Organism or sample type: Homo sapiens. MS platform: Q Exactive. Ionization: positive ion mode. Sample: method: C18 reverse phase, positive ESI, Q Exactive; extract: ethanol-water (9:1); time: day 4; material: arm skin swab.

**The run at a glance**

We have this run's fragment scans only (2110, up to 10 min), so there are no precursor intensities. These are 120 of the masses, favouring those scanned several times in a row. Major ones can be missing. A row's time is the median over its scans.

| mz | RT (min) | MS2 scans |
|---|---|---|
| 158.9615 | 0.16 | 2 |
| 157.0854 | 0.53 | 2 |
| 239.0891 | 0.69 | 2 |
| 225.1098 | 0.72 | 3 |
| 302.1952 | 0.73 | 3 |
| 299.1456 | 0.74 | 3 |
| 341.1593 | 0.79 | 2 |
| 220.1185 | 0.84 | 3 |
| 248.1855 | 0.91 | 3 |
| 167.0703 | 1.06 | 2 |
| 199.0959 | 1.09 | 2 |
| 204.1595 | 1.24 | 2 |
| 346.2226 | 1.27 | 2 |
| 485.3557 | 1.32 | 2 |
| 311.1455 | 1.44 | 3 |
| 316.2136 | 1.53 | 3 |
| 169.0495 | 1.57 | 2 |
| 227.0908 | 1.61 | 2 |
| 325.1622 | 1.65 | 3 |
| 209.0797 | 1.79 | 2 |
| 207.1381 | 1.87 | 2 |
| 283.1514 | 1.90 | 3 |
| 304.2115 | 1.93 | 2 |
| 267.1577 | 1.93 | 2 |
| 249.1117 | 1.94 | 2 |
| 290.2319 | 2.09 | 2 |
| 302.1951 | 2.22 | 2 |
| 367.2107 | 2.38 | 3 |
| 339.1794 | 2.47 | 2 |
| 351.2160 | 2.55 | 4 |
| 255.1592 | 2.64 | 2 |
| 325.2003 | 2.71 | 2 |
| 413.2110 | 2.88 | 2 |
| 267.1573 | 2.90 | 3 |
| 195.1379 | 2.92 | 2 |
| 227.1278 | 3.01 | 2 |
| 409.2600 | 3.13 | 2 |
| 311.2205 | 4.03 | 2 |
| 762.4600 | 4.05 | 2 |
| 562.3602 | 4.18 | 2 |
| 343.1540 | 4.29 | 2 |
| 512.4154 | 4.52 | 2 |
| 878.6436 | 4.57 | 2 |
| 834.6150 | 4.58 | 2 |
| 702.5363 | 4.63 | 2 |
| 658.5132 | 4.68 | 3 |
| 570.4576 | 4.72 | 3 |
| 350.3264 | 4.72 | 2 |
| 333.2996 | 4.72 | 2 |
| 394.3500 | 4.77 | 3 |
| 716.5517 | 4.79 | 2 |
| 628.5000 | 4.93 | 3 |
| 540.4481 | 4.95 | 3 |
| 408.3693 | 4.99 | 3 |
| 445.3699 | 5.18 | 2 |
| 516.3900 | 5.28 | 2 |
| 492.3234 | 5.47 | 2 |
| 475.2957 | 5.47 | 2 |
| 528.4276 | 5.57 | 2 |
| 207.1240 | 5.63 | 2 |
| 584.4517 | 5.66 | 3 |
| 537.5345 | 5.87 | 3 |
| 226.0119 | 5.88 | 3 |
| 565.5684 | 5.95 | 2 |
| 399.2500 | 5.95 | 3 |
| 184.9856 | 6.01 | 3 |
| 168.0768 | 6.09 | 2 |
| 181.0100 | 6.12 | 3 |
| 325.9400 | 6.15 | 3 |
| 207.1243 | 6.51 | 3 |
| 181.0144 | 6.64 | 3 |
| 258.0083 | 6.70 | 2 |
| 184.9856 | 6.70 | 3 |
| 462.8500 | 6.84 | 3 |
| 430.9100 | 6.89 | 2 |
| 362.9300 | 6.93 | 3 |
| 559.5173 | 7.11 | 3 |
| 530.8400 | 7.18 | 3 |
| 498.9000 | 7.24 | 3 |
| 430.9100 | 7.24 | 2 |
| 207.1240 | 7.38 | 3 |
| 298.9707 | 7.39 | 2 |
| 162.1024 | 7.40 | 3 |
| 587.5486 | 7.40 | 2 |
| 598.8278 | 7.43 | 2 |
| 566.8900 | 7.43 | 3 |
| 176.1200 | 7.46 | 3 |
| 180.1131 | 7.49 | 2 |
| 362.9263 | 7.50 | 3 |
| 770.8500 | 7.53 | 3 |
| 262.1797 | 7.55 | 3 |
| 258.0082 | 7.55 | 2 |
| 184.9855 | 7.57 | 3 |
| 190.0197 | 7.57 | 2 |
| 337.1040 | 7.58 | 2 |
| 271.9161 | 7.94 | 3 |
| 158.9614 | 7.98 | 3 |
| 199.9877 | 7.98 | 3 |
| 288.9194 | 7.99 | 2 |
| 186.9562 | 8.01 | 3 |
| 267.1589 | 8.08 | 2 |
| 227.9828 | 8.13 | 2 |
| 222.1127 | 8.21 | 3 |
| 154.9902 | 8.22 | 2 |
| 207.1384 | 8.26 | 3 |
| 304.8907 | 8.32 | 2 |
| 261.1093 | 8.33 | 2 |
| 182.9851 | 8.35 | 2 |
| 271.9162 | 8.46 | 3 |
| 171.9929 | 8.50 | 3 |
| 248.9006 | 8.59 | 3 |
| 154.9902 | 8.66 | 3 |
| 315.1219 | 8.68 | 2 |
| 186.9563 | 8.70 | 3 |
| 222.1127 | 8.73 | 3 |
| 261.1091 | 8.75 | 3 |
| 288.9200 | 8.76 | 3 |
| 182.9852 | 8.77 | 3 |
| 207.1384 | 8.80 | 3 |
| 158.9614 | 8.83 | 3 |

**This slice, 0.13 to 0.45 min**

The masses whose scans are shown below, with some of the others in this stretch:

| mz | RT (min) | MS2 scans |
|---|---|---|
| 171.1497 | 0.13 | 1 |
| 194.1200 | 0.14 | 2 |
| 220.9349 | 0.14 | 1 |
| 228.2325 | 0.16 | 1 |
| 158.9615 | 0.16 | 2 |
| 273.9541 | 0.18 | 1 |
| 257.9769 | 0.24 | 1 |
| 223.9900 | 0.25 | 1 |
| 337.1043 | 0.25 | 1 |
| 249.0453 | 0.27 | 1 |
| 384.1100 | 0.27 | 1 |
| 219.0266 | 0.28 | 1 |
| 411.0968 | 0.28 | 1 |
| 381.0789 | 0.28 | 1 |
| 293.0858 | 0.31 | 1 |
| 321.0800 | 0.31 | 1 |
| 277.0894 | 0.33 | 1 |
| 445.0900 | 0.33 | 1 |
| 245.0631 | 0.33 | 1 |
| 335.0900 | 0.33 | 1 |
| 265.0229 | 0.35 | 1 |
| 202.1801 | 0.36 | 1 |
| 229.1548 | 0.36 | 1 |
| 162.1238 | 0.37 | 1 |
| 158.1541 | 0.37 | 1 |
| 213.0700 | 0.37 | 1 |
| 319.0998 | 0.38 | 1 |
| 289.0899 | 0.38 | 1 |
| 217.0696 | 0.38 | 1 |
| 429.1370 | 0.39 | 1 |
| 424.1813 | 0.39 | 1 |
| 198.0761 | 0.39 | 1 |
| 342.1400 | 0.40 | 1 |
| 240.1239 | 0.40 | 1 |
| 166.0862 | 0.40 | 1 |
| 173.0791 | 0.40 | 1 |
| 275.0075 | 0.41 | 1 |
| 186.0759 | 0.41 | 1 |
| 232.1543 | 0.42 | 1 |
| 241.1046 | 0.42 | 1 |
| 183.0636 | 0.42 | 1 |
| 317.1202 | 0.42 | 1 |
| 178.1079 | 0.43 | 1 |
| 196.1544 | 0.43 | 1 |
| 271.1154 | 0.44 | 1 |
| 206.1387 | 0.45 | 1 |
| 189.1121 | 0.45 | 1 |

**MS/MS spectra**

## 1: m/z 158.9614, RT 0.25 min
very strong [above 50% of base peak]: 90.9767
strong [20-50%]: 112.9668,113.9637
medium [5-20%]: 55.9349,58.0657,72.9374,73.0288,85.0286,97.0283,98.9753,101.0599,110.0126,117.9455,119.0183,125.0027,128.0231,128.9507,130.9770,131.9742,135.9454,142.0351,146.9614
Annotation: Likely salt cluster ion.

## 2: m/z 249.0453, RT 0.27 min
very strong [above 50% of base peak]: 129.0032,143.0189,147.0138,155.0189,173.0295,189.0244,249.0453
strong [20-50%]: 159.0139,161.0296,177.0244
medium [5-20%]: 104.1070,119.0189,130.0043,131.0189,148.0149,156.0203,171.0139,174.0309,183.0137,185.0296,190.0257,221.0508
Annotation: Neutral losses: CO to 221.0508, C2H4O2 to 189.0244, CH2O2 + H2O to 185.0296.

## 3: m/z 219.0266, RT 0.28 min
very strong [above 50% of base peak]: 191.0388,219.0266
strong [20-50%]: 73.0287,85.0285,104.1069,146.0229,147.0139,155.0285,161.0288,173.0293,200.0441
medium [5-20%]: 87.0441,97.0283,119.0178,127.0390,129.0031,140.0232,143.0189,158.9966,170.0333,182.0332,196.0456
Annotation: Tentative composition C6H12KO6+. This scan alone may not settle the call.

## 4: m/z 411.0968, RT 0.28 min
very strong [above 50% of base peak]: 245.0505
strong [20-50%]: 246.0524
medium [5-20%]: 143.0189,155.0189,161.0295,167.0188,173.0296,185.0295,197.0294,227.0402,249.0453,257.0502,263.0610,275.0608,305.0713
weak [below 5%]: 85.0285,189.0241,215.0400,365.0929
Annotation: Formula candidates: C16H19N4O7S+ 0.28.

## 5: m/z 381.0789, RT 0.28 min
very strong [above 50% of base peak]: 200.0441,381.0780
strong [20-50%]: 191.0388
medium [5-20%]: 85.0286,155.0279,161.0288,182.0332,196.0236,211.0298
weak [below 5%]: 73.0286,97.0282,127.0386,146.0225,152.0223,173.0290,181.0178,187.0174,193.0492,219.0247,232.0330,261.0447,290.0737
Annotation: Tentative composition C15H18NaO10+. This scan alone may not settle the call.
Peaks: 73.0286 C3H5O2+; 85.0286 C4H5O2+; 97.0282 C5H5O2+; 127.0386 C6H7O3+; 193.0492 C10H9O4+; 200.0441 C10H9NaO3+•; 381.0780 C15H18NaO10+ precursor

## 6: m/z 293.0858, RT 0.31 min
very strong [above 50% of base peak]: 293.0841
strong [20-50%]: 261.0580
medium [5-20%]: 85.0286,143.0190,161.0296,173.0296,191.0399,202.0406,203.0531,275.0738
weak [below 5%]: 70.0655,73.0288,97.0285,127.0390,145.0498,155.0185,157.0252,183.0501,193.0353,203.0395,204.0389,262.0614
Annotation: By mass alone: 85.0286 C4H5O2+, 73.0288 C3H5O2+, 70.0655 C4H8N+. Formula candidates: C10H14N4NaO5+ 0.09.

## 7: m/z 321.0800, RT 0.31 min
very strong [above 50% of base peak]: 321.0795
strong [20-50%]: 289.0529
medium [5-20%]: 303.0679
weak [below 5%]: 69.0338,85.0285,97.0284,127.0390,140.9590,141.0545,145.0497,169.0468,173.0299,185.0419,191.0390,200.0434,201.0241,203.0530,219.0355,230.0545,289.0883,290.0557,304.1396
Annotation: Likely formula C10H18O10 ([M+Na]+, ion C10H18NaO10+).
Peaks: 69.0338 C4H5O+; 85.0285 C4H5O2+; 97.0284 C5H5O2+; 127.0390 C6H7O3+; 141.0545 C7H9O3+; 145.0497 C6H9O4+; 169.0468 C6H10NaO4+; 185.0419 C6H10NaO5+; 203.0530 C6H12NaO6+; 289.0529 C9H14NaO9+; 303.0679 C10H16NaO9+; 321.0795 C10H18NaO10+ precursor
Candidates for C10H18O10 [M+Na]+, with the chance of each: COC1(C(=O)O)OC(C(O)C(O)CO)C(O)C(O)C1O (in silico) 0.10; none of these 0.90

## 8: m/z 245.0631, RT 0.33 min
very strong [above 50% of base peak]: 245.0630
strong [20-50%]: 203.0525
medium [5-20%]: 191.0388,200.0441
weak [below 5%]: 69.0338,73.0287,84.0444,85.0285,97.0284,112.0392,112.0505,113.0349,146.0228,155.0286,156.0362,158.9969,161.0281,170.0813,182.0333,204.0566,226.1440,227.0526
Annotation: Likely formula C8H14O7 ([M+Na]+, ion C8H14NaO7+). This scan alone may not settle the call.
Peaks: 69.0338 C4H5O+; 73.0287 C3H5O2+; 85.0285 C4H5O2+; 97.0284 C5H5O2+; 203.0525 C6H12NaO6+; 227.0526 C8H12NaO6+; 245.0630 C8H14NaO7+ precursor

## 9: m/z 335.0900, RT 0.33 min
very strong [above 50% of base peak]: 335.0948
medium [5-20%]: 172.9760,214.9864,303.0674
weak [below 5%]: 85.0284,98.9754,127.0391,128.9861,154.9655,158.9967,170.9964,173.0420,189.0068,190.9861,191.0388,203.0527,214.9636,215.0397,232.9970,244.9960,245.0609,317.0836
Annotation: Likely metal adduct ion.

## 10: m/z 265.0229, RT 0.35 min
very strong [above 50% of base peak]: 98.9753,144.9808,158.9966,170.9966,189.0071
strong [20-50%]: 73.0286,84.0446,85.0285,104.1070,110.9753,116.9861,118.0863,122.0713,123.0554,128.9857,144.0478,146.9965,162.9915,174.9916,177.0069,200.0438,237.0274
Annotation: Probably not a sample metabolite as such: calcium adduct ion, CaC7H13O8+.

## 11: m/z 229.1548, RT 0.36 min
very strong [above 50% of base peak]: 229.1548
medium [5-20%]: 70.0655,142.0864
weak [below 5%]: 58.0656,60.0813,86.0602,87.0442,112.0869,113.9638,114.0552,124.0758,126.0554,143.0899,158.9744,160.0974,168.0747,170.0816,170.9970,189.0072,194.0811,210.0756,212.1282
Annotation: [M]+ of C11H21N2O3, probably Tmap, CC(C(=O)N1CCCC1C(=O)[O-])[N+](C)(C)C.
Peaks: 58.0656 C3H8N+; 60.0813 C3H10N+ protonated trimethylamine; 70.0655 C4H8N+ pyrrolinium (proline/pyrrolidine immonium); 86.0602 C4H8NO+; 87.0442 C4H7O2+; 114.0552 C5H8NO2+; 124.0758 C7H10NO+; 126.0554 C6H8NO2+; 142.0864 C7H12NO2+; 160.0974 C7H14NO3+; 170.0816 C8H12NO3+; 212.1282 C11H18NO3+; 229.1548 C11H21N2O3+ precursor
Candidates for C11H20N2O3 [M]+, with the chance of each: Tmap, CC(C(=O)N1CCCC1C(=O)[O-])[N+](C)(C)C 0.76; none of these 0.24

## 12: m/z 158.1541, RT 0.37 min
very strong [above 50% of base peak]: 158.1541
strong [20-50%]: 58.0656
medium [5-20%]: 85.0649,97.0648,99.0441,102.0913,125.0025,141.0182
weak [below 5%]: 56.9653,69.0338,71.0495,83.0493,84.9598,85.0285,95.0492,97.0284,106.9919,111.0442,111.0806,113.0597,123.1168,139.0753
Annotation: Likely formula C9H19NO ([M+H]+, ion C9H20NO+).

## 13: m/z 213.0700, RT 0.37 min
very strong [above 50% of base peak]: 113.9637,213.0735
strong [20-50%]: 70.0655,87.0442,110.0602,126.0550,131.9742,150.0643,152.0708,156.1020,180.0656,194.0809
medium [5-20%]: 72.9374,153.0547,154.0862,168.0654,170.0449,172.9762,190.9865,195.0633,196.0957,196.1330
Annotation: By mass alone: 87.0442 C4H7O2+, 70.0655 C4H8N+. Often a marker: 70.0655 (proline immonium); isomers are possible. Formula candidates: C9H13N2O2S+ 0.13.

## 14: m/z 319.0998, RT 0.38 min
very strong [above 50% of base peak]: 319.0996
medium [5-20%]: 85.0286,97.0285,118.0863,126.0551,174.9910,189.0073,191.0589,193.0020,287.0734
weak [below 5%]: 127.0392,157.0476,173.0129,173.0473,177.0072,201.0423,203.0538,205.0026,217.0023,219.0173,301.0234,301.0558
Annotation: Tentative composition C11H20NaO9+. This scan alone may not settle the call.

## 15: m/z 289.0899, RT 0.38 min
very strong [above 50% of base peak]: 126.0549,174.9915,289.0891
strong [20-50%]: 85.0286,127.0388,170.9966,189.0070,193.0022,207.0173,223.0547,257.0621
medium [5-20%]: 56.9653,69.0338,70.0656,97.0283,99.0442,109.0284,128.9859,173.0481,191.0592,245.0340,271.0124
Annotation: By mass alone: 85.0286 C4H5O2+, 70.0656 C4H8N+, 69.0338 C4H5O+. Often a marker: 70.0656 (proline immonium); isomers are possible.

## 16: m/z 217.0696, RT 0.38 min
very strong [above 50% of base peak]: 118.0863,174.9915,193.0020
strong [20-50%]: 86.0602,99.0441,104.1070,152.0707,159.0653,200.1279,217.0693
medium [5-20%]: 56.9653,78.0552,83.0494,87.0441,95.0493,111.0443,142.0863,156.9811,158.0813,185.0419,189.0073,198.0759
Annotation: Tentative composition C7H14NaO6+. Some main peaks are unassigned, so the spectrum may be mixed.

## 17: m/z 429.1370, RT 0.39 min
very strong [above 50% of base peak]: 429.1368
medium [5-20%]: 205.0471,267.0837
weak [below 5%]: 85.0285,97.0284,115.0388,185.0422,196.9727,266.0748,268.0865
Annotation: [M+Na]+ of C17H26O11; a weak lead is COc1cc(C(O)C(O)CO)cc(OC)c1OC1OC(CO)C(O)C(O)C1O or something close to it. Class: Organooxygen compounds.
Peaks: 85.0285 C4H5O2+; 97.0284 C5H5O2+; 115.0388 C5H7O3+; 185.0422 C6H10NaO5+; 205.0471 C9H10NaO4+; 267.0837 C11H16NaO6+; 429.1368 C17H26NaO11+ precursor

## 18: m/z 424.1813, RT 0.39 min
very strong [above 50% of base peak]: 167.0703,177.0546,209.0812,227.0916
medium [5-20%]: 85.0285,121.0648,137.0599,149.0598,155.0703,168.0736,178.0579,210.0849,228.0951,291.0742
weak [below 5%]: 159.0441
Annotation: Comes out with scan 17, and the two masses fit one molecule, C17H26O11, as [M+Na]+ there and [M+NH4]+ here. That would make the ion C17H30NO11+.
Peaks: 85.0285 C4H5O2+; 121.0648 C8H9O+; 137.0599 C8H9O2+; 149.0598 C9H9O2+; 155.0703 C8H11O3+; 159.0441 C10H7O2+; 167.0703 C9H11O3+; 177.0546 C10H9O3+; 209.0812 C11H13O4+; 227.0916 C11H15O5+; 291.0742 C14H13NO6+•
Candidates for C17H26O11 [M+NH4]+, with the chance of each: COc1cc(C(O)C(O)CO)cc(OC)c1OC1OC(CO)C(O)C(O)C1O 0.15; COc1cc(C(O)C(CO)OC2OC(CO)C(O)C(O)C2O)cc(OC)c1O 0.13; COc1cc(C(OC2OC(CO)C(O)C(O)C2O)C(O)CO)cc(OC)c1O 0.12; COc1cc(C(O)C(O)COC2OC(CO)C(O)C(O)C2O)cc(OC)c1O 0.03; none of these 0.57

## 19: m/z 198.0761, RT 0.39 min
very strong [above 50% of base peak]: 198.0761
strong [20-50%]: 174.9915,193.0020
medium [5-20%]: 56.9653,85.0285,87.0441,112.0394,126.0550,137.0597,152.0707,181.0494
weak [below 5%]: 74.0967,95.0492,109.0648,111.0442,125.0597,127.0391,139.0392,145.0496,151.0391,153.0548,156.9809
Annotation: Probably not a sample metabolite as such: calcium adduct ion, CaC3H16N3O4+.

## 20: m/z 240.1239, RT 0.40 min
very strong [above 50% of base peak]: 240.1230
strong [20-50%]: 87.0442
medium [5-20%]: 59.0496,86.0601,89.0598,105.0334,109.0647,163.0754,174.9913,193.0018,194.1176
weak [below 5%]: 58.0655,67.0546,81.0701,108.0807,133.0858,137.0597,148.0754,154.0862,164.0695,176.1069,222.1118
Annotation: Tentative composition C12H18NO4+.
Peaks: 58.0655 C3H8N+; 59.0496 C3H7O+; 67.0546 C5H7+; 81.0701 C6H9+; 86.0601 C4H8NO+; 87.0442 C4H7O2+; 89.0598 C4H9O2+; 105.0334 C7H5O+; 108.0807 C7H10N+; 109.0647 C7H9O+; 133.0858 C6H13O3+; 137.0597 C8H9O2+; 148.0754 C9H10NO+; 154.0862 C8H12NO2+; 163.0754 C10H11O2+; 176.1069 C11H14NO+; 194.1176 C11H16NO2+; 222.1118 C12H16NO3+; 240.1230 C12H18NO4+ precursor

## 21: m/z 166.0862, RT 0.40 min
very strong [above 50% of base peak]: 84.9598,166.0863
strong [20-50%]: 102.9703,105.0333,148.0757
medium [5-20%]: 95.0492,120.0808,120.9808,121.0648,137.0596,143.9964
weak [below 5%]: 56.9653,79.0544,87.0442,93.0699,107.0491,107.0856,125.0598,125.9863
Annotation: Ion formula C9H12NO2+; adduct and structure open.

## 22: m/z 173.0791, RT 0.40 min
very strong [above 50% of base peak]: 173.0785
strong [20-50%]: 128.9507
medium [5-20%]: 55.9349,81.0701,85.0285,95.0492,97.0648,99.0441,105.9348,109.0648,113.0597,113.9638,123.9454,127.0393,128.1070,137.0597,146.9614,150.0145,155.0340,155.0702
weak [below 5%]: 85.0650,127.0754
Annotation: Tentative composition C6H14NaO4+. This scan alone may not settle the call.

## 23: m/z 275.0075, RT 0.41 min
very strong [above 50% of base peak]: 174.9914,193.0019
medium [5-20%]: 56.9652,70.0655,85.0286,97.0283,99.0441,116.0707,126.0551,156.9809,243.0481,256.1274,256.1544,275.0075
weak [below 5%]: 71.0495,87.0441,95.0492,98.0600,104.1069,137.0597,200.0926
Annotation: Likely inorganic or metal-containing ion. This scan alone may not settle the call.

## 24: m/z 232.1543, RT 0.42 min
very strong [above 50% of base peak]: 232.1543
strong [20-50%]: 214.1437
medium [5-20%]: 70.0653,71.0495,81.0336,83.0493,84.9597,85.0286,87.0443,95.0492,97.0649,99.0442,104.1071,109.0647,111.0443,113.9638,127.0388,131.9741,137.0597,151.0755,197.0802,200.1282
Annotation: Ion formula C11H22NO4+; adduct and structure open. This scan alone may not settle the call.
Peaks: 70.0653 C4H8N+; 71.0495 C4H7O+; 81.0336 C5H5O+; 83.0493 C5H7O+; 85.0286 C4H5O2+; 87.0443 C4H7O2+; 95.0492 C6H7O+; 97.0649 C6H9O+; 99.0442 C5H7O2+; 104.1071 C5H14NO+; 109.0647 C7H9O+; 111.0443 C6H7O2+; 127.0388 C6H7O3+; 137.0597 C8H9O2+; 151.0755 C9H11O2+; 200.1282 C10H18NO3+; 214.1437 C11H20NO3+; 232.1543 C11H22NO4+ precursor

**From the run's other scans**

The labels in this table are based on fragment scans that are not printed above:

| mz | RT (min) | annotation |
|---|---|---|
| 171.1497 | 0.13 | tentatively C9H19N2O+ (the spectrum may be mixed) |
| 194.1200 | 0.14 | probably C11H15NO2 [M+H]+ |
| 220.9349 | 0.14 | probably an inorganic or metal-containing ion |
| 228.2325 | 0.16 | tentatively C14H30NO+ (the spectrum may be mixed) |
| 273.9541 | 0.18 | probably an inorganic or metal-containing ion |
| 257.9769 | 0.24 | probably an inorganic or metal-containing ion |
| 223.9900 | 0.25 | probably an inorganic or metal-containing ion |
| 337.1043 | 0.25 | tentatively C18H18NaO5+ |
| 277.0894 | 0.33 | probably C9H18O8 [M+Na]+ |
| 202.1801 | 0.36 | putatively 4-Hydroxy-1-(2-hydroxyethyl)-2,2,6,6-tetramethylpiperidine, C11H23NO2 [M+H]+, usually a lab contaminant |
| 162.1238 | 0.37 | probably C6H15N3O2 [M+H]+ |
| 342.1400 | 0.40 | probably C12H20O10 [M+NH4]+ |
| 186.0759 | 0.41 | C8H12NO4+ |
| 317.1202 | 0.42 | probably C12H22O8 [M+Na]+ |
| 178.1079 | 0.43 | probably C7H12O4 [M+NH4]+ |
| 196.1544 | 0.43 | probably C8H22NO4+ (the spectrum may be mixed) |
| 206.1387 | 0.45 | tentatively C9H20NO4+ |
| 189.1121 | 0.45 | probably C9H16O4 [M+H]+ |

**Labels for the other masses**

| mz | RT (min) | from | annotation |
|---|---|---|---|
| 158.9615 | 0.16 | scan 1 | probably a salt cluster ion |
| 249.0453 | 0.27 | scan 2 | unlabelled |
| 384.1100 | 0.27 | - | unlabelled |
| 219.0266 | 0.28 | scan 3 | tentatively C6H12KO6+ |
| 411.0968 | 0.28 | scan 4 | unlabelled |
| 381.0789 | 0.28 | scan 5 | tentatively C15H18NaO10+ |
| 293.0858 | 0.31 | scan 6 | unlabelled |
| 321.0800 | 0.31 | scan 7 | probably C10H18O10 [M+Na]+ |
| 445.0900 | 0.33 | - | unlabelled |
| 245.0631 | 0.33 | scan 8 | probably C8H14O7 [M+Na]+ |
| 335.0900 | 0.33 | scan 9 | probably a metal adduct ion |
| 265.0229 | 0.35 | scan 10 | probably a calcium adduct ion |
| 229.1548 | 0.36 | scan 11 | likely Tmap, C11H21N2O3 [M]+ |
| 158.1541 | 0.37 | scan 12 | probably C9H19NO [M+H]+ |
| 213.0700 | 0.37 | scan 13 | unlabelled |
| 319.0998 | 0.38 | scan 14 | tentatively C11H20NaO9+ |
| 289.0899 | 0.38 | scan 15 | unlabelled |
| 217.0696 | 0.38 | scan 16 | tentatively C7H14NaO6+ (the spectrum may be mixed) |
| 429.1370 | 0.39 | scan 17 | tentatively COc1cc(C(O)C(O)CO)cc(OC)c1OC1OC(CO)C(O)C(O)C1O or an isomer, C17H26O11 [M+Na]+ |
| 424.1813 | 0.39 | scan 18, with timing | probably [M+NH4]+ of the molecule that gives 429.1370 (C17H26O11) |
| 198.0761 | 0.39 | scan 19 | probably a calcium adduct ion |
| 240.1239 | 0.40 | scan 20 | tentatively C12H18NO4+ |
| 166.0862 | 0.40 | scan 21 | probably C9H12NO2+ |
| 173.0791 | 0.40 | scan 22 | tentatively C6H14NaO4+ |
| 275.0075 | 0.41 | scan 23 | probably an inorganic or metal-containing ion |
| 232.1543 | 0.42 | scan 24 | probably C11H22NO4+ |
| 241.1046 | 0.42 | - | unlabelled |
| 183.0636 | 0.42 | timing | probably [M+Na]+ of the molecule that gives 178.1079 (C7H12O4) |
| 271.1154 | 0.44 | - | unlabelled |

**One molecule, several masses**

- At 0.39 min, 2 masses probably come from one molecule, tentatively COc1cc(C(O)C(O)CO)cc(OC)c1OC1OC(CO)C(O)C(O)C1O or an isomer (C17H26O11): 429.1370 [M+Na]+ and 424.1813 [M+NH4]+.
- At 0.43 min, 2 masses probably come from one molecule, C7H12O4: 178.1079 [M+NH4]+ and 183.0636 [M+Na]+.